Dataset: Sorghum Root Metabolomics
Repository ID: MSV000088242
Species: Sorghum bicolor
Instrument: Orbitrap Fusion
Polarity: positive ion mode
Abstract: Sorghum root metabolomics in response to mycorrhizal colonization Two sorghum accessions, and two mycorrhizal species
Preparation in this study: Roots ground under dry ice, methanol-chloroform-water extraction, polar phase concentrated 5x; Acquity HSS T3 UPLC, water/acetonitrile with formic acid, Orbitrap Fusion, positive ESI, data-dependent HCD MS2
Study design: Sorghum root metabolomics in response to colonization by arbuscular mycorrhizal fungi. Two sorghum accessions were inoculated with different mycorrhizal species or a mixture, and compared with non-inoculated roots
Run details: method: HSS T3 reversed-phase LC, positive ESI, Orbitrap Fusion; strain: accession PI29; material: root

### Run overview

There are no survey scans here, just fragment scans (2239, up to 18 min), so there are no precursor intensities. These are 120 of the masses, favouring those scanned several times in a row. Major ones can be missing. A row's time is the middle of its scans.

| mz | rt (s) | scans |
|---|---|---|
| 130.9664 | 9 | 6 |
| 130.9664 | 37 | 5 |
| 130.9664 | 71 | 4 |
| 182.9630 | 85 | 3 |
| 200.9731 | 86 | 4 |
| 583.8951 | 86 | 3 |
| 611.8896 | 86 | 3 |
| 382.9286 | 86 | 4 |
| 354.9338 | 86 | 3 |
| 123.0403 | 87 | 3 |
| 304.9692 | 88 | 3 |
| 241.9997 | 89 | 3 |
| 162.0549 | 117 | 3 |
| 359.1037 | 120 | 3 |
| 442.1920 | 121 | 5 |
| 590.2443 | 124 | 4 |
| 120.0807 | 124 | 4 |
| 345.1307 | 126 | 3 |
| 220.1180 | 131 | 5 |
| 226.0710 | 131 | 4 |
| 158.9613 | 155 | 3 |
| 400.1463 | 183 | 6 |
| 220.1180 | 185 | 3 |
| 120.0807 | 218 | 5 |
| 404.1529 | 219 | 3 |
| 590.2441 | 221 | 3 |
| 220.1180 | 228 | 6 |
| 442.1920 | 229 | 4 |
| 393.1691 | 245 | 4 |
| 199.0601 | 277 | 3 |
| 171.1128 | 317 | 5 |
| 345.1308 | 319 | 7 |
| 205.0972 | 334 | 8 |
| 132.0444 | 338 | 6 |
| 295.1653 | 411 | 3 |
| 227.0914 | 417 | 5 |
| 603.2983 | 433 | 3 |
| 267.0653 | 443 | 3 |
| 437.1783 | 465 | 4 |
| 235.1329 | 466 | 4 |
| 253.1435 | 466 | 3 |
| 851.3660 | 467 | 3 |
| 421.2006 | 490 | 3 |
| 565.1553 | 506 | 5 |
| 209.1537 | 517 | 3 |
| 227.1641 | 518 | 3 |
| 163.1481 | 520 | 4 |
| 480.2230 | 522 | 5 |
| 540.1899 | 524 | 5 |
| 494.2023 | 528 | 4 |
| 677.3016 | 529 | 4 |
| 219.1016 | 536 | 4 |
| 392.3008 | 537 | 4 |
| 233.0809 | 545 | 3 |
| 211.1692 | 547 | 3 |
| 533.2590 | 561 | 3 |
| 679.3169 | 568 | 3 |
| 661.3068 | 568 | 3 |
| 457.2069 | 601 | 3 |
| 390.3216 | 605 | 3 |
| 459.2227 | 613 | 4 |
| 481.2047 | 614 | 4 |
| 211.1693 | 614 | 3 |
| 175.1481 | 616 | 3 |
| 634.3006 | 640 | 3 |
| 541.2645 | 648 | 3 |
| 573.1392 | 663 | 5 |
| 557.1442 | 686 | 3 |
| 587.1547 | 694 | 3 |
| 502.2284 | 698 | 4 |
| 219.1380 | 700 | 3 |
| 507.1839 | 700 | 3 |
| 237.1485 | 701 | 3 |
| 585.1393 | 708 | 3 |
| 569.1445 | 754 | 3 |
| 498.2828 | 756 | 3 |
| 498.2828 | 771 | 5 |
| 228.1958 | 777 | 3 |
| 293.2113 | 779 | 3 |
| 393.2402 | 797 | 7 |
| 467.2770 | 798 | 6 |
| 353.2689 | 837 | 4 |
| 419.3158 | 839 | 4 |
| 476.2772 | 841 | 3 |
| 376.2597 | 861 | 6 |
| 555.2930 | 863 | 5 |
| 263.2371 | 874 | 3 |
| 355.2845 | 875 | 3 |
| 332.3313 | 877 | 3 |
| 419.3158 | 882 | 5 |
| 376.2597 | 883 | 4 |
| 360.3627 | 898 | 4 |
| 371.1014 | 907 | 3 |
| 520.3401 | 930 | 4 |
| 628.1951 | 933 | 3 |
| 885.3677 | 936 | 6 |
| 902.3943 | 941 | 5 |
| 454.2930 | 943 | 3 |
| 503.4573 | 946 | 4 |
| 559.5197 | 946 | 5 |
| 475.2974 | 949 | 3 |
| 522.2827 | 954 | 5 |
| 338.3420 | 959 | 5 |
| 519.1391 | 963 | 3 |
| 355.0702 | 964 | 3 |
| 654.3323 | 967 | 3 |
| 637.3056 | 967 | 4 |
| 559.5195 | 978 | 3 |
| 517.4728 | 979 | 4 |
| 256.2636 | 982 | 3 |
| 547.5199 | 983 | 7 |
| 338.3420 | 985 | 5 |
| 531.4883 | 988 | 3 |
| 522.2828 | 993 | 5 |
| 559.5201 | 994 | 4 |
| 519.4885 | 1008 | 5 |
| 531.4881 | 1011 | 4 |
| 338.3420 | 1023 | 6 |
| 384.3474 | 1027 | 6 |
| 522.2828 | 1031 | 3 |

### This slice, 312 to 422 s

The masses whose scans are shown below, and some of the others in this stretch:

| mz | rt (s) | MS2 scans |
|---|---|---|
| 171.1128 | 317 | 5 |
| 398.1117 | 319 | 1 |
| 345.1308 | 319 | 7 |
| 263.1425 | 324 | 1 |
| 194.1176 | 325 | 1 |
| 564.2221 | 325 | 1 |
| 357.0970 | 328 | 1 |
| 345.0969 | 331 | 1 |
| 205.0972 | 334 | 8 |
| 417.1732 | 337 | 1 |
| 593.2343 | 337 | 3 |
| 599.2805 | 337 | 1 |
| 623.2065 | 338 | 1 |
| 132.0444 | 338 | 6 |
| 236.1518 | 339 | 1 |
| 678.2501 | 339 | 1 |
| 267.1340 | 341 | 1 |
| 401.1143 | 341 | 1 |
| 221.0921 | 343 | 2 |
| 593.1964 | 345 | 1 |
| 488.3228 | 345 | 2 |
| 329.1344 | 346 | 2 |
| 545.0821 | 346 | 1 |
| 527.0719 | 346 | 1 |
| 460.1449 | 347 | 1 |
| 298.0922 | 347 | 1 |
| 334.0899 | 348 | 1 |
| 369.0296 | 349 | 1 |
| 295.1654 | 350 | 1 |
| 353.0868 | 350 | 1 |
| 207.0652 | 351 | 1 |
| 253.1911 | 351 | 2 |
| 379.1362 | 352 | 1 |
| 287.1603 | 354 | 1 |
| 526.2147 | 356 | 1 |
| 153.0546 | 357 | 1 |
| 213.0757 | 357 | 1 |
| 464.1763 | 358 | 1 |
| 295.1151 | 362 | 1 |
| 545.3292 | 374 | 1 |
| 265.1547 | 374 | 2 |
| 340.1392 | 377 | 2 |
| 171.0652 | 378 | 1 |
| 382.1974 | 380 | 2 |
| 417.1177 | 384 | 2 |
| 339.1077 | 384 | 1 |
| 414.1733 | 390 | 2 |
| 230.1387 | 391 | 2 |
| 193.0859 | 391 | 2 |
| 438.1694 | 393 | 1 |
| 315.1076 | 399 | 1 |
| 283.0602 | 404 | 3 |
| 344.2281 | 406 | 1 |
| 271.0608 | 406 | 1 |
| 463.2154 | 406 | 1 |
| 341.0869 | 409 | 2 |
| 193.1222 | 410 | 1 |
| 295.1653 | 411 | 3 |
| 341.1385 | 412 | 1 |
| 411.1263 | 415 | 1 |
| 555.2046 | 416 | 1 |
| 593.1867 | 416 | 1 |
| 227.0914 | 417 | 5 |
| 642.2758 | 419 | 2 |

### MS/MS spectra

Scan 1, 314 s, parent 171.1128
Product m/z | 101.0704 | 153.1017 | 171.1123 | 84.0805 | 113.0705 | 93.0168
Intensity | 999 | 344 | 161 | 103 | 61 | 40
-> Ion formula C8H15N2O2+; adduct and structure open.
Fragment ions:
  m/z 84.0805 C5H10N+ loss of C3H5NO2
  m/z 101.0704 C4H9N2O+ loss of C4H6O
  m/z 113.0705 C5H9N2O+ loss of C3H6O
  m/z 153.1017 C8H13N2O+ loss of H2O
  m/z 171.1123 precursor

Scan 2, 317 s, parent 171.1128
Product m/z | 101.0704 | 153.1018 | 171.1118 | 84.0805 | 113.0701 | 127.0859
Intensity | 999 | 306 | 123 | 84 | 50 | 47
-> Ion formula C8H15N2O2+; adduct and structure open.
Fragment ions:
  m/z 84.0805 C5H10N+ loss of C3H5NO2
  m/z 101.0704 C4H9N2O+ loss of C4H6O
  m/z 113.0701 C5H9N2O+ loss of C3H6O
  m/z 127.0859 C6H11N2O+ loss of C2H4O
  m/z 153.1018 C8H13N2O+ loss of H2O
  m/z 171.1118 precursor

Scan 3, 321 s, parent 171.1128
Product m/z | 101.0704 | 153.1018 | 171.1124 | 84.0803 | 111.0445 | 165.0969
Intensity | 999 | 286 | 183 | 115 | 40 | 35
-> Ion formula C8H15N2O2+; adduct and structure open.
Fragment ions:
  m/z 84.0803 C5H10N+ loss of C3H5NO2
  m/z 101.0704 C4H9N2O+ loss of C4H6O
  m/z 153.1018 C8H13N2O+ loss of H2O
  m/z 171.1124 precursor

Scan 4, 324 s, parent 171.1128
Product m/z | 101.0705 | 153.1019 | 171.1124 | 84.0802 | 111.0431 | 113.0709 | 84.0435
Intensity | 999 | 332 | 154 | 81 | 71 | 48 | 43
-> Ion formula C8H15N2O2+; adduct and structure open.
Fragment ions:
  m/z 84.0435 C4H6NO+ loss of C4H9NO
  m/z 84.0802 C5H10N+ loss of C3H5NO2
  m/z 101.0705 C4H9N2O+ loss of C4H6O
  m/z 111.0431 C6H7O2+ loss of C2H8N2
  m/z 113.0709 C5H9N2O+ loss of C3H6O
  m/z 153.1019 C8H13N2O+ loss of H2O
  m/z 171.1124 precursor

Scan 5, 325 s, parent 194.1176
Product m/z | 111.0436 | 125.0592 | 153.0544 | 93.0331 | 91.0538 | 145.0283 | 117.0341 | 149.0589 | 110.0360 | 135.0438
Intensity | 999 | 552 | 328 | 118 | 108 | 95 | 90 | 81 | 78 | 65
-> Ion formula C11H16NO2+; adduct and structure open.
Fragment ions:
  m/z 91.0538 C7H7+
  m/z 93.0331 C6H5O+
  m/z 111.0436 C6H7O2+ loss of C5H9N
  m/z 125.0592 C7H9O2+ loss of C4H7N
  m/z 135.0438 C8H7O2+ loss of C3H9N
  m/z 149.0589 C9H9O2+ loss of C2H7N

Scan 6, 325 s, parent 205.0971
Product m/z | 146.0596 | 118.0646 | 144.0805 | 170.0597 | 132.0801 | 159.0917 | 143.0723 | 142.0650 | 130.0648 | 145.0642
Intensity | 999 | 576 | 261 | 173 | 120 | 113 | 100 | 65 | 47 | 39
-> [M+H]+ of Tryptophan (C11H12N2O2); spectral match. NC(Cc1c[nH]c2ccccc12)C(=O)O. Class: Organoheterocyclic compounds > Indoles and derivatives.
Fragment ions:
  m/z 118.0646 C8H8N+ (*c1c[nH]c2ccccc12)
  m/z 130.0648 C9H8N+ indolylmethyl (quinolinium)
  m/z 132.0801 C9H10N+ (*Cc1c[nH]c2ccccc12)
  m/z 142.0650 C10H8N+ loss of CH5NO2
  m/z 144.0805 C10H10N+ loss of CH3NO2
  m/z 146.0596 C9H8NO+ loss of C2H5NO
  m/z 159.0917 C10H11N2+ tryptophan immonium
  m/z 170.0597 C11H8NO+ loss of H2O + NH3

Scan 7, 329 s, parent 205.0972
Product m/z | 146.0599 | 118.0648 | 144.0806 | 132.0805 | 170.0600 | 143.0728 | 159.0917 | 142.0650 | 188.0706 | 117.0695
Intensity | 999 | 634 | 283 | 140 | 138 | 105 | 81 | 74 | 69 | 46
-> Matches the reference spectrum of Tryptophan. Formula C11H12N2O2, ion [M+H]+, structure NC(Cc1c[nH]c2ccccc12)C(=O)O.
Fragment ions:
  m/z 117.0695 C9H9+ loss of C2H4N2O2
  m/z 118.0648 C8H8N+ (*c1c[nH]c2ccccc12)
  m/z 132.0805 C9H10N+ (*Cc1c[nH]c2ccccc12)
  m/z 142.0650 C10H8N+ loss of CH5NO2
  m/z 143.0728 C10H9N+•
  m/z 144.0806 C10H10N+ loss of CH3NO2
  m/z 146.0599 C9H8NO+ loss of C2H5NO
  m/z 159.0917 C10H11N2+ tryptophan immonium
  m/z 170.0600 C11H8NO+ loss of H2O + NH3
  m/z 188.0706 C11H10NO2+ loss of NH3

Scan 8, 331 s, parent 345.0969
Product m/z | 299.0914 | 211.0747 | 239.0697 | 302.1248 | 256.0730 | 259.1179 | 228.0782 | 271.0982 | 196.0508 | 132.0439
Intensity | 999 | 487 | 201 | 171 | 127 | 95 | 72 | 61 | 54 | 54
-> Ion C18H17O7+, likely [M+H]+ of C18H16O7; structure open.

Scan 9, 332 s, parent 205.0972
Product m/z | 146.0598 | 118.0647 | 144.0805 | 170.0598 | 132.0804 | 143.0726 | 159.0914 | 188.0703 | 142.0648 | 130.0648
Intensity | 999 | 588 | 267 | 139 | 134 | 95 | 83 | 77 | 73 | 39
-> Putatively Tryptophan (C11H12N2O2, [M+H]+): NC(Cc1c[nH]c2ccccc12)C(=O)O.
Fragment ions:
  m/z 118.0647 C8H8N+ (*c1c[nH]c2ccccc12)
  m/z 130.0648 C9H8N+ indolylmethyl (quinolinium)
  m/z 132.0804 C9H10N+ (*Cc1c[nH]c2ccccc12)
  m/z 142.0648 C10H8N+ loss of CH5NO2
  m/z 144.0805 C10H10N+ loss of CH3NO2
  m/z 146.0598 C9H8NO+ loss of C2H5NO
  m/z 159.0914 C10H11N2+ tryptophan immonium
  m/z 170.0598 C11H8NO+ loss of H2O + NH3
  m/z 188.0703 C11H10NO2+ loss of NH3

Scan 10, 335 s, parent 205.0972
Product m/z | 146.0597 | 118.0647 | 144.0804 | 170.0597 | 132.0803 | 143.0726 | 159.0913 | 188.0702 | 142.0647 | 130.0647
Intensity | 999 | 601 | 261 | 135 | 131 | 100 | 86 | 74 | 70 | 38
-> C11H12N2O2, seen as [M+H]+. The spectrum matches Tryptophan, NC(Cc1c[nH]c2ccccc12)C(=O)O (MSI level 2). Belongs to Indoles and derivatives.
Fragment ions:
  m/z 118.0647 C8H8N+ (*c1c[nH]c2ccccc12)
  m/z 130.0647 C9H8N+ indolylmethyl (quinolinium)
  m/z 132.0803 C9H10N+ (*Cc1c[nH]c2ccccc12)
  m/z 142.0647 C10H8N+ loss of CH5NO2
  m/z 143.0726 C10H9N+•
  m/z 144.0804 C10H10N+ loss of CH3NO2
  m/z 146.0597 C9H8NO+ loss of C2H5NO
  m/z 159.0913 C10H11N2+ tryptophan immonium
  m/z 170.0597 C11H8NO+ loss of H2O + NH3
  m/z 188.0702 C11H10NO2+ loss of NH3

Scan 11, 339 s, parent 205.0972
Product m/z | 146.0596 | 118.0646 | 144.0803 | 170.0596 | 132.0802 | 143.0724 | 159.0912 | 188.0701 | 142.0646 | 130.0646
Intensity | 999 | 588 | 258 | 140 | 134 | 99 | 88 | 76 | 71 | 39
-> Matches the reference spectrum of Tryptophan. Formula C11H12N2O2, ion [M+H]+, structure NC(Cc1c[nH]c2ccccc12)C(=O)O. Belongs to Indoles and derivatives.
Fragment ions:
  m/z 118.0646 C8H8N+ (*c1c[nH]c2ccccc12)
  m/z 130.0646 C9H8N+ indolylmethyl (quinolinium)
  m/z 132.0802 C9H10N+ (*Cc1c[nH]c2ccccc12)
  m/z 142.0646 C10H8N+ loss of CH5NO2
  m/z 144.0803 C10H10N+ loss of CH3NO2
  m/z 146.0596 C9H8NO+ loss of C2H5NO
  m/z 159.0912 C10H11N2+ tryptophan immonium
  m/z 170.0596 C11H8NO+ loss of H2O + NH3
  m/z 188.0701 C11H10NO2+ loss of NH3

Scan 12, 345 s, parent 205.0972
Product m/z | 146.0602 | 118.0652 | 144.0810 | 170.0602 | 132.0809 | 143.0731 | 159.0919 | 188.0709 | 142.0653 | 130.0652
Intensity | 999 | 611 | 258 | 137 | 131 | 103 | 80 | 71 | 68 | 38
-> Neutral formula C11H12N2O2 ([M+H]+); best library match Tryptophan, SMILES NC(Cc1c[nH]c2ccccc12)C(=O)O. Class: Organoheterocyclic compounds > Indoles and derivatives.
Fragment ions:
  m/z 118.0652 C8H8N+ (*c1c[nH]c2ccccc12)
  m/z 130.0652 C9H8N+ indolylmethyl (quinolinium)
  m/z 132.0809 C9H10N+ (*Cc1c[nH]c2ccccc12)
  m/z 142.0653 C10H8N+ loss of CH5NO2
  m/z 143.0731 C10H9N+•
  m/z 144.0810 C10H10N+ loss of CH3NO2
  m/z 146.0602 C9H8NO+ loss of C2H5NO
  m/z 159.0919 C10H11N2+ tryptophan immonium
  m/z 170.0602 C11H8NO+ loss of H2O + NH3
  m/z 188.0709 C11H10NO2+ loss of NH3

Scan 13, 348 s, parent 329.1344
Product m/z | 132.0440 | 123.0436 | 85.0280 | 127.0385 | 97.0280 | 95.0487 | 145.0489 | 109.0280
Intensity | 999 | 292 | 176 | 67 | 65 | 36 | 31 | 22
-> Tentatively Dhurrin, N#CC(OC1OC(CO)C(O)C(O)C1O)c1ccc(O)cc1 or a related isomer (C14H17NO7, [M+NH4]+).
Fragment ions:
  m/z 85.0280 C4H5O2+
  m/z 97.0280 C5H5O2+
  m/z 123.0436 C7H7O2+
  m/z 127.0385 C6H7O3+
  m/z 132.0440 C8H6NO+

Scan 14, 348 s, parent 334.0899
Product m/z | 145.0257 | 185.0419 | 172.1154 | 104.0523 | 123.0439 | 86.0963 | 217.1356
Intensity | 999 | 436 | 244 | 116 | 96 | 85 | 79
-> Appears at about the same time as scan 13, and together they fit one molecule, C14H17NO7, as [M+NH4]+ there and [M+Na]+ here. Likely Dhurrin, N#CC(OC1OC(CO)C(O)C(O)C1O)c1ccc(O)cc1 or a close isomer (C14H17NO7, [M+Na]+).
Fragment ions:
  m/z 86.0963 C5H12N+
  m/z 123.0439 C7H7O2+
  m/z 145.0257 C7H6NaO2+
  m/z 185.0419 C6H10NaO5+

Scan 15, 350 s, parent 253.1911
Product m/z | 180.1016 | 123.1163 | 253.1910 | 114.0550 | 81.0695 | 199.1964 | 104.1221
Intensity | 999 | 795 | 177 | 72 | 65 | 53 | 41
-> Ion C14H25N2O2+, likely [M+H]+ of C14H24N2O2; structure open.
Fragment ions:
  m/z 81.0695 C6H9+
  m/z 114.0550 C5H8NO2+
  m/z 123.1163 C9H15+
  m/z 180.1016 C10H14NO2+ loss of C4H11N
  m/z 253.1910 precursor
Chance of each structure for C14H24N2O2 [M+H]+:
  CC1CC(=O)N(C2CC(C)(C)NC(C)(C)C2)C1=O: 0.34
  1-(2,2,6,6-tetramethylpiperidin-4-yl)piperidine-2,6-dione, CC1(C)CC(N2C(=O)CCCC2=O)CC(C)(C)N1: 0.15
  something else: 0.51

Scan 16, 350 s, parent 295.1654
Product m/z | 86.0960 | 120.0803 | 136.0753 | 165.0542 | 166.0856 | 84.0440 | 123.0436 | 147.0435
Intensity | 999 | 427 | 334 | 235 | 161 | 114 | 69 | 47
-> Tentatively H-Leu-Tyr-OH, CC(C)CC(N)C(=O)NC(Cc1ccc(O)cc1)C(=O)O or a related isomer (C15H22N2O4, [M+H]+).
Fragment ions:
  m/z 84.0440 C4H6NO+
  m/z 86.0960 C5H12N+
  m/z 120.0803 C8H10N+
  m/z 123.0436 C7H7O2+
  m/z 136.0753 C8H10NO+
  m/z 147.0435 C9H7O2+
  m/z 165.0542 C9H9O3+
  m/z 166.0856 C9H12NO2+

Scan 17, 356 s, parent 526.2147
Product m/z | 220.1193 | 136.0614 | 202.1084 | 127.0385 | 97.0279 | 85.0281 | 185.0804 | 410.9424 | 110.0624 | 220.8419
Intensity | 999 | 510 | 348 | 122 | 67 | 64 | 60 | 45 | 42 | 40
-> Ion C22H32N5O10+, likely [M+H]+ of C22H31N5O10; structure open.
Fragment ions:
  m/z 85.0281 C4H5O2+
  m/z 97.0279 C5H5O2+
  m/z 127.0385 C6H7O3+
  m/z 136.0614 C5H6N5+
  m/z 185.0804 C9H13O4+
  m/z 202.1084 C10H12N5+
  m/z 220.1193 C10H14N5O+

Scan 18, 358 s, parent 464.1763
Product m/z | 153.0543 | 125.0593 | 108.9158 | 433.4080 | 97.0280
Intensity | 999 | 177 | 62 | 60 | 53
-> Ion C19H30NO12+, likely [M+NH4]+ of C19H26O12; structure open. Class: Organooxygen compounds.
Fragment ions:
  m/z 97.0280 C5H5O2+
  m/z 125.0593 C7H9O2+
  m/z 153.0543 C8H9O3+
Chance of each structure for C19H26O12 [M+NH4]+:
  CC(=O)c1ccc(OC2OCC(O)C(O)C2OC2(CO)OC(CO)C(O)C2O)c(O)c1: 0.37
  Bretschneideroside a, COc1cc(C=O)ccc1OC1OC(COC2OCC(O)(CO)C2O)C(O)C(O)C1O: 0.06
  COc1ccc(OC2OC(COC3OCC(O)C(O)C3O)C(O)C(O)C2O)cc1C=O: 0.04
  something else: 0.53

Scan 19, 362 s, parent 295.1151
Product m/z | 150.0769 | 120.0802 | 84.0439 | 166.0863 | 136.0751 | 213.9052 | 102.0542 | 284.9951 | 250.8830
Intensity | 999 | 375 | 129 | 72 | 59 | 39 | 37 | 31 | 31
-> Ion formula probably C11H15N6O4+.
Fragment ions:
  m/z 84.0439 C4H6NO+
  m/z 120.0802 C8H10N+
  m/z 136.0751 C8H10NO+
  m/z 150.0769 C6H8N5+
Chance of each structure for C11H14N6O4 [M+H]+:
  CNc1ncnc2c1ncn2C1OC(C(=O)O)C(N)C1O: 0.16
  CC(O)C(NC(=O)N(C)c1ncnc2nc[nH]c12)C(=O)O: 0.04
  something else: 0.80

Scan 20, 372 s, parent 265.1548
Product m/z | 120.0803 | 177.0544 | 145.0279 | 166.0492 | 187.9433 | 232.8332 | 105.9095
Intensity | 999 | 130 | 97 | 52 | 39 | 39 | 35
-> Tentatively Phenylalanylvaline, CC(C)C(NC(=O)C(N)Cc1ccccc1)C(=O)O or a related isomer (C14H20N2O3, [M+H]+). Class: Carboxylic acids and derivatives.
Fragment ions:
  m/z 120.0803 C8H10N+
  m/z 145.0279 C9H5O2+
  m/z 166.0492 C8H8NO3+ loss of C6H13N
  m/z 177.0544 C10H9O3+ loss of C4H12N2

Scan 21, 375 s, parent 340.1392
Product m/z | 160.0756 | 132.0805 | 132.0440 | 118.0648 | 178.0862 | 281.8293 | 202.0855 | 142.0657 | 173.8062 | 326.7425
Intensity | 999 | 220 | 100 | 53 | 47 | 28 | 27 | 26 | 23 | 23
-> Ion C16H22NO7+, likely [M+H]+ of C16H21NO7; structure open.
Fragment ions:
  m/z 118.0648 C8H8N+
  m/z 132.0440 C8H6NO+
  m/z 132.0805 C9H10N+
  m/z 160.0756 C10H10NO+
  m/z 178.0862 C10H12NO2+
Chance of each structure for C16H21NO7 [M+H]+:
  OCC1OC(N2c3ccccc3C3(O)CCOC23)C(O)C(O)C1O: 0.14
  OCC1OC(OC23CCOC2Nc2ccccc23)C(O)C(O)C1O (in silico): 0.14
  something else: 0.72

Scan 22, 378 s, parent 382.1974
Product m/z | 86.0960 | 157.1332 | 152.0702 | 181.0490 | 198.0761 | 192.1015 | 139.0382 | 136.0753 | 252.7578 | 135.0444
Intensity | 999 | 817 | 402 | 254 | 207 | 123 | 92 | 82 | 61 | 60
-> Ion C18H28N3O6+, likely [M+H]+ of C18H27N3O6; structure open.
Fragment ions:
  m/z 86.0960 C5H12N+
  m/z 135.0444 C8H7O2+
  m/z 136.0753 C8H10NO+
  m/z 139.0382 C7H7O3+
  m/z 152.0702 C8H10NO2+
  m/z 157.1332 C8H17N2O+
  m/z 181.0490 C9H9O4+
  m/z 192.1015 C11H14NO2+
  m/z 198.0761 C9H12NO4+

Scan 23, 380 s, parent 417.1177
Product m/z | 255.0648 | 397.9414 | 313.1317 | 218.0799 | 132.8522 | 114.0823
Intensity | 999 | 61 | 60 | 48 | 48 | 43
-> Ion C21H21O9+, likely [M+H]+ of C21H20O9; structure open.
Fragment ions:
  m/z 255.0648 C15H11O4+
Chance of each structure for C21H20O9 [M+H]+:
  Daidzin, O=c1c(-c2ccc(O)cc2)coc2cc(OC3OC(CO)C(O)C(O)C3O)ccc12: 0.32
  something else: 0.68

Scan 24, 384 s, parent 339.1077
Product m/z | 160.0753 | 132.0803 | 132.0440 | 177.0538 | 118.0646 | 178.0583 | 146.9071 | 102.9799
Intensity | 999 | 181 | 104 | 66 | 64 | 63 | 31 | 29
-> Ion formula C16H19O8+; adduct and structure open. This scan alone may not settle the call. Much of the strong signal is not assigned to this ion.

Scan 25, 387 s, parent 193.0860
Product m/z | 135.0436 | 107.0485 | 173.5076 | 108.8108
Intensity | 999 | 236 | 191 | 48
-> Ion formula C11H13O3+; adduct and structure open.
Fragment ions:
  m/z 107.0485 C7H7O+ loss of C4H6O2
  m/z 135.0436 C8H7O2+ loss of C3H6O
Chance of each structure for C11H12O3 [M+H]+:
  Piperonyl acetone, CC(=O)CCc1ccc2c(c1)OCO2: 0.16
  2,2-dimethyl-4H-1,3-benzodioxine-6-carbaldehyde, CC1(C)OCc2cc(C=O)ccc2O1: 0.04
  something else: 0.80

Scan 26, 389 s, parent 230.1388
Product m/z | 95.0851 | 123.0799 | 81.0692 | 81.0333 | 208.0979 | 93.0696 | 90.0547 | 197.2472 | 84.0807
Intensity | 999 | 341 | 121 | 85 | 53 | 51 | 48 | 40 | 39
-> Ion formula C11H20NO4+; adduct and structure open. Class: Carboxylic acids and derivatives.
Fragment ions:
  m/z 81.0333 C5H5O+
  m/z 81.0692 C6H9+
  m/z 90.0547 C3H8NO2+
  m/z 93.0696 C7H9+
  m/z 95.0851 C7H11+
  m/z 123.0799 C8H11O+

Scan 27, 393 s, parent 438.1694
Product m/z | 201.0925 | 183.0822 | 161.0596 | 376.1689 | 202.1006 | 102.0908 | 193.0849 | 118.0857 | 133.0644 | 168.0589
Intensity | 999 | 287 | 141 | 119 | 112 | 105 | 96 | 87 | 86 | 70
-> Small ions: 118.0857 C5H12NO2+, 102.0908 C5H12NO+.

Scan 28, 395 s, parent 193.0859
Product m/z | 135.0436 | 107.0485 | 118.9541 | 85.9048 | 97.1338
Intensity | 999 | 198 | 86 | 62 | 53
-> Ion C11H13O3+, likely [M+H]+ of C11H12O3; structure open.
Fragment ions:
  m/z 107.0485 C7H7O+ loss of C4H6O2
  m/z 135.0436 C8H7O2+ loss of C3H6O
Chance of each structure for C11H12O3 [M+H]+:
  Piperonyl acetone, CC(=O)CCc1ccc2c(c1)OCO2: 0.26
  Helional, CC(C=O)Cc1ccc2c(c1)OCO2: 0.05
  something else: 0.69

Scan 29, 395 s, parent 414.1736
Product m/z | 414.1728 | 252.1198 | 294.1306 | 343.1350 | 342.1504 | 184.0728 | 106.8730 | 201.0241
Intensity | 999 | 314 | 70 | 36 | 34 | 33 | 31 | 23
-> Ion formula probably C17H29NNaO9+.
Fragment ions:
  m/z 252.1198 C11H19NNaO4+
  m/z 294.1306 C13H21NNaO5+
  m/z 342.1504 C14H25NNaO7+ loss of C3H4O2
  m/z 343.1350 C14H24NaO8+ loss of C3H5NO
  m/z 414.1728 precursor

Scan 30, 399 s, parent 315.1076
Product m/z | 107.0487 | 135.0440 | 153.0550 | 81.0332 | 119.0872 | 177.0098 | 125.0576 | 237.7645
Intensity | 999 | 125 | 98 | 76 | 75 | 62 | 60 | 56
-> Ion C14H19O8+, likely [M+H]+ of C14H18O8; structure open.
Fragment ions:
  m/z 81.0332 C5H5O+
  m/z 107.0487 C7H7O+
  m/z 135.0440 C8H7O2+
  m/z 153.0550 C8H9O3+

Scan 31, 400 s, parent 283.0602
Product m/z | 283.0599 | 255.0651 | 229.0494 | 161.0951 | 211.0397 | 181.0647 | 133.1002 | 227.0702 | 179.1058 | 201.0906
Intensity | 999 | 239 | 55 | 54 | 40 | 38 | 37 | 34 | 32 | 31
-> Ion formula probably C16H11O5+.
Fragment ions:
  m/z 181.0647 C13H9O+
  m/z 227.0702 C14H11O3+ loss of C2O2
  m/z 229.0494 C13H9O4+ loss of C3H2O
  m/z 255.0651 C15H11O4+ loss of CO
  m/z 283.0599 precursor

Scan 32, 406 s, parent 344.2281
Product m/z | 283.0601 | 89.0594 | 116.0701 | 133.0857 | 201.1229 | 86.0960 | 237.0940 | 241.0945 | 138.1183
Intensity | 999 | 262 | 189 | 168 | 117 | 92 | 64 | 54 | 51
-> Ion formula C14H34NO8+; adduct and structure open. Much of the strong signal is not assigned to this ion.

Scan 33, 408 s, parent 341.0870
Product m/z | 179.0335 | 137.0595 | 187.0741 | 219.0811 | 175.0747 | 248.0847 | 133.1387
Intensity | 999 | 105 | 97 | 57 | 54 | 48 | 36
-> Ion C15H17O9+, likely [M+H]+ of C15H16O9; structure open.
Fragment ions:
  m/z 137.0595 C8H9O2+
  m/z 175.0747 C11H11O2+
  m/z 179.0335 C9H7O4+
  m/z 187.0741 C12H11O2+

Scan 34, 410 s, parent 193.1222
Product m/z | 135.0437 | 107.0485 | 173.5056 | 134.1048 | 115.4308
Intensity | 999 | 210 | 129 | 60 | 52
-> Ion C12H17O2+, likely [M+H]+ of C12H16O2; structure open.
Fragment ions:
  m/z 107.0485 C7H7O+ loss of C5H10O
  m/z 135.0437 C8H7O2+ loss of C4H10
Chance of each structure for C12H16O2 [M+H]+:
  Benzyl isovalerate, CC(C)CC(=O)OCc1ccccc1: 0.14
  something else: 0.86

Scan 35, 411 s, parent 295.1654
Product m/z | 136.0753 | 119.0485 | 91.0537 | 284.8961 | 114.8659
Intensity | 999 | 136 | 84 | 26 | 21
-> H-Tyr-Leu-OH, CC(C)CC(NC(=O)C(N)Cc1ccc(O)cc1)C(=O)O or a close isomer (C15H22N2O4, [M+H]+). Class: Carboxylic acids and derivatives.
Fragment ions:
  m/z 91.0537 C7H7+
  m/z 119.0485 C8H7O+
  m/z 136.0753 C8H10NO+
Chance of each structure for C15H22N2O4 [M+H]+:
  H-Tyr-Leu-OH, CC(C)CC(NC(=O)C(N)Cc1ccc(O)cc1)C(=O)O: 0.40
  H-Tyr-Ile-OH, CCC(C)C(NC(=O)C(N)Cc1ccc(O)cc1)C(=O)O: 0.09
  something else: 0.51

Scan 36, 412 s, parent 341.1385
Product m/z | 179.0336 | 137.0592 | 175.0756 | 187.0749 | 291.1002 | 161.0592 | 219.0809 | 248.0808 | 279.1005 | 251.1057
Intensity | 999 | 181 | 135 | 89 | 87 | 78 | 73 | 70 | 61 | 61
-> Ion C20H21O5+, likely [M+H]+ of C20H20O5; structure open.
Fragment ions:
  m/z 137.0592 C8H9O2+
  m/z 161.0592 C10H9O2+
  m/z 175.0756 C11H11O2+
  m/z 179.0336 C9H7O4+
  m/z 187.0749 C12H11O2+
  m/z 251.1057 C17H15O2+ loss of C3H6O3
  m/z 279.1005 C18H15O3+ loss of C2H6O2
  m/z 291.1002 C19H15O3+

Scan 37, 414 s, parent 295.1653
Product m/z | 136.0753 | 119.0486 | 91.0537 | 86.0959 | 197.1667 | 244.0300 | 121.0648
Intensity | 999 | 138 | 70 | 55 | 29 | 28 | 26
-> H-Tyr-Leu-OH, CC(C)CC(NC(=O)C(N)Cc1ccc(O)cc1)C(=O)O or a close isomer (C15H22N2O4, [M+H]+).
Fragment ions:
  m/z 86.0959 C5H12N+
  m/z 91.0537 C7H7+
  m/z 119.0486 C8H7O+
  m/z 136.0753 C8H10NO+
Chance of each structure for C15H22N2O4 [M+H]+:
  H-Tyr-Leu-OH, CC(C)CC(NC(=O)C(N)Cc1ccc(O)cc1)C(=O)O: 0.40
  H-Tyr-Ile-OH, CCC(C)C(NC(=O)C(N)Cc1ccc(O)cc1)C(=O)O: 0.09
  something else: 0.51

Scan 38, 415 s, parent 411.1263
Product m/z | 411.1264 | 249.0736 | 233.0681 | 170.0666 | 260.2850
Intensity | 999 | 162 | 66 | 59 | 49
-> Ion C17H24NaO10+, likely [M+Na]+ of C17H24O10; structure open.

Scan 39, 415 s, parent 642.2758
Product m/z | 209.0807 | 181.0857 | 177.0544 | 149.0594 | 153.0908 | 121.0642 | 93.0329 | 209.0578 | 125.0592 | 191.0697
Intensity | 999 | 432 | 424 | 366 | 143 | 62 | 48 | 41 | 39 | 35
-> Ion C30H44NO14+, likely [M+NH4]+ of C30H40O14; structure open.
Fragment ions:
  m/z 93.0329 C6H5O+
  m/z 121.0642 C8H9O+
  m/z 149.0594 C9H9O2+
  m/z 153.0908 C9H13O2+
  m/z 177.0544 C10H9O3+
  m/z 181.0857 C10H13O3+
  m/z 209.0807 C11H13O4+

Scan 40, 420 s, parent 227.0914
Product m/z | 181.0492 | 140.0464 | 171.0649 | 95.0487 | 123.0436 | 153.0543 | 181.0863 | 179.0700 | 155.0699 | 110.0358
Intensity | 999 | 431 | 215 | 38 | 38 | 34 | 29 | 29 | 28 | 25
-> Tentatively COc1cc(C(=O)CCO)cc(OC)c1O or a related isomer (C11H14O5, [M+H]+). Class: Organooxygen compounds.
Fragment ions:
  m/z 140.0464 C7H8O3+•
  m/z 171.0649 C8H11O4+ loss of C3H4O
  m/z 181.0492 C9H9O4+ loss of C2H6O
Chance of each structure for C11H14O5 [M+H]+:
  COc1cc(C(=O)CCO)cc(OC)c1O: 0.38
  3-hydroxy-1-(3-hydroxy-4,5-dimethoxyphenyl)propan-1-one, COc1cc(C(=O)CCO)cc(O)c1OC: 0.04
  something else: 0.58

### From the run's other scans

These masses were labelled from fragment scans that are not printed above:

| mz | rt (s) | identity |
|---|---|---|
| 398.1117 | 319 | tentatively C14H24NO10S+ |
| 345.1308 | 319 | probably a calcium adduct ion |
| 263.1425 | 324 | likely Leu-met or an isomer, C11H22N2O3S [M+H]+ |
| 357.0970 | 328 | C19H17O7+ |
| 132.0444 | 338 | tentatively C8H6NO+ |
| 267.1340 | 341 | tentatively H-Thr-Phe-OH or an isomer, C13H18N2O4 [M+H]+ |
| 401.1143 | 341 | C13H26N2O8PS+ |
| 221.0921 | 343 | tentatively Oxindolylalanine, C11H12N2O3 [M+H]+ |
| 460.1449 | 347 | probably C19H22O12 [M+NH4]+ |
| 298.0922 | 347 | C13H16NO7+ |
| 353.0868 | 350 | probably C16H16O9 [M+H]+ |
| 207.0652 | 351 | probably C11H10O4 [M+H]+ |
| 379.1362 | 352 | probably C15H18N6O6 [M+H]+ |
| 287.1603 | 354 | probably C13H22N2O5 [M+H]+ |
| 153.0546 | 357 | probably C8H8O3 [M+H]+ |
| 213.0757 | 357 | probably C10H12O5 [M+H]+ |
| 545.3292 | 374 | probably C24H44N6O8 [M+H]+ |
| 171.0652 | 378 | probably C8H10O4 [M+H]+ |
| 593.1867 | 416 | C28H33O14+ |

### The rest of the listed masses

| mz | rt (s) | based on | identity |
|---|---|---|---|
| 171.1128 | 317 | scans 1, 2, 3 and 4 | C8H15N2O2+ |
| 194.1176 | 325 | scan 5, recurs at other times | C11H16NO2+ (perhaps background, or a peak's tail) |
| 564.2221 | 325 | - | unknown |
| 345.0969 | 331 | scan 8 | probably C18H16O7 [M+H]+ |
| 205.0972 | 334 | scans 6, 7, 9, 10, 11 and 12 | putatively Tryptophan, C11H12N2O2 [M+H]+ |
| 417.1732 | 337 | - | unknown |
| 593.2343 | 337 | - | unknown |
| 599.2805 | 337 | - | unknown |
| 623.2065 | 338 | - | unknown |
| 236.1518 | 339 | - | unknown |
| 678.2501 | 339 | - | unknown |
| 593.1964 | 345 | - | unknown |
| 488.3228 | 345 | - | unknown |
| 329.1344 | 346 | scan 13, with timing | probably [M+NH4]+ of the molecule that gives 334.0899 (likely Dhurrin or an isomer) |
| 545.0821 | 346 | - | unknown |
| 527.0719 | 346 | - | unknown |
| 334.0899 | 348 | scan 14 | likely Dhurrin or an isomer, C14H17NO7 [M+Na]+ |
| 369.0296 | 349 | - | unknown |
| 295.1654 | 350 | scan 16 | tentatively H-Leu-Tyr-OH or an isomer, C15H22N2O4 [M+H]+ |
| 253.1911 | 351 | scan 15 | probably C14H24N2O2 [M+H]+ |
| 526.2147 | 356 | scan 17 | probably C22H31N5O10 [M+H]+ |
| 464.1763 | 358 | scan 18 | probably C19H26O12 [M+NH4]+ |
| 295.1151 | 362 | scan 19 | tentatively C11H15N6O4+ |
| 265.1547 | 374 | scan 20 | tentatively Phenylalanylvaline or an isomer, C14H20N2O3 [M+H]+ |
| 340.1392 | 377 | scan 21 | probably C16H21NO7 [M+H]+ |
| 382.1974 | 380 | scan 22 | probably C18H27N3O6 [M+H]+ |
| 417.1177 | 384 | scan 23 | probably C21H20O9 [M+H]+ |
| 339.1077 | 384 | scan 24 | probably C16H19O8+ (the spectrum may be mixed) |
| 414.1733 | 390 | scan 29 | tentatively C17H29NNaO9+ |
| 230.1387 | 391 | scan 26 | C11H20NO4+ |
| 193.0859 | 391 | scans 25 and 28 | probably C11H12O3 [M+H]+ |
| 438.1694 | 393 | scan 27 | unknown |
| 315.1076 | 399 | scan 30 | probably C14H18O8 [M+H]+ |
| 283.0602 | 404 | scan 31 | tentatively C16H11O5+ |
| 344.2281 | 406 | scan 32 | probably C14H34NO8+ (the spectrum may be mixed) |
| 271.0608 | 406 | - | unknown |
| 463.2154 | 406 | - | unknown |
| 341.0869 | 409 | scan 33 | probably C15H16O9 [M+H]+ |
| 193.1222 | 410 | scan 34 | probably C12H16O2 [M+H]+ |
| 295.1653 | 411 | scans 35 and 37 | H-Tyr-Leu-OH or an isomer, C15H22N2O4 [M+H]+ |
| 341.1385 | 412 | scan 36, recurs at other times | probably C20H20O5 [M+H]+ (perhaps background, or a peak's tail) |
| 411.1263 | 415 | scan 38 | probably C17H24O10 [M+Na]+ |
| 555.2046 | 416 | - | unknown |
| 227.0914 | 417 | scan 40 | tentatively COc1cc(C(=O)CCO)cc(OC)c1O or an isomer, C11H14O5 [M+H]+ |
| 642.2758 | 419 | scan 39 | probably C30H40O14 [M+NH4]+ |

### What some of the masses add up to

- At 348 s, 2 masses probably come from one molecule, likely Dhurrin or an isomer (C14H17NO7): 334.0899 [M+Na]+ and 329.1344 [M+NH4]+.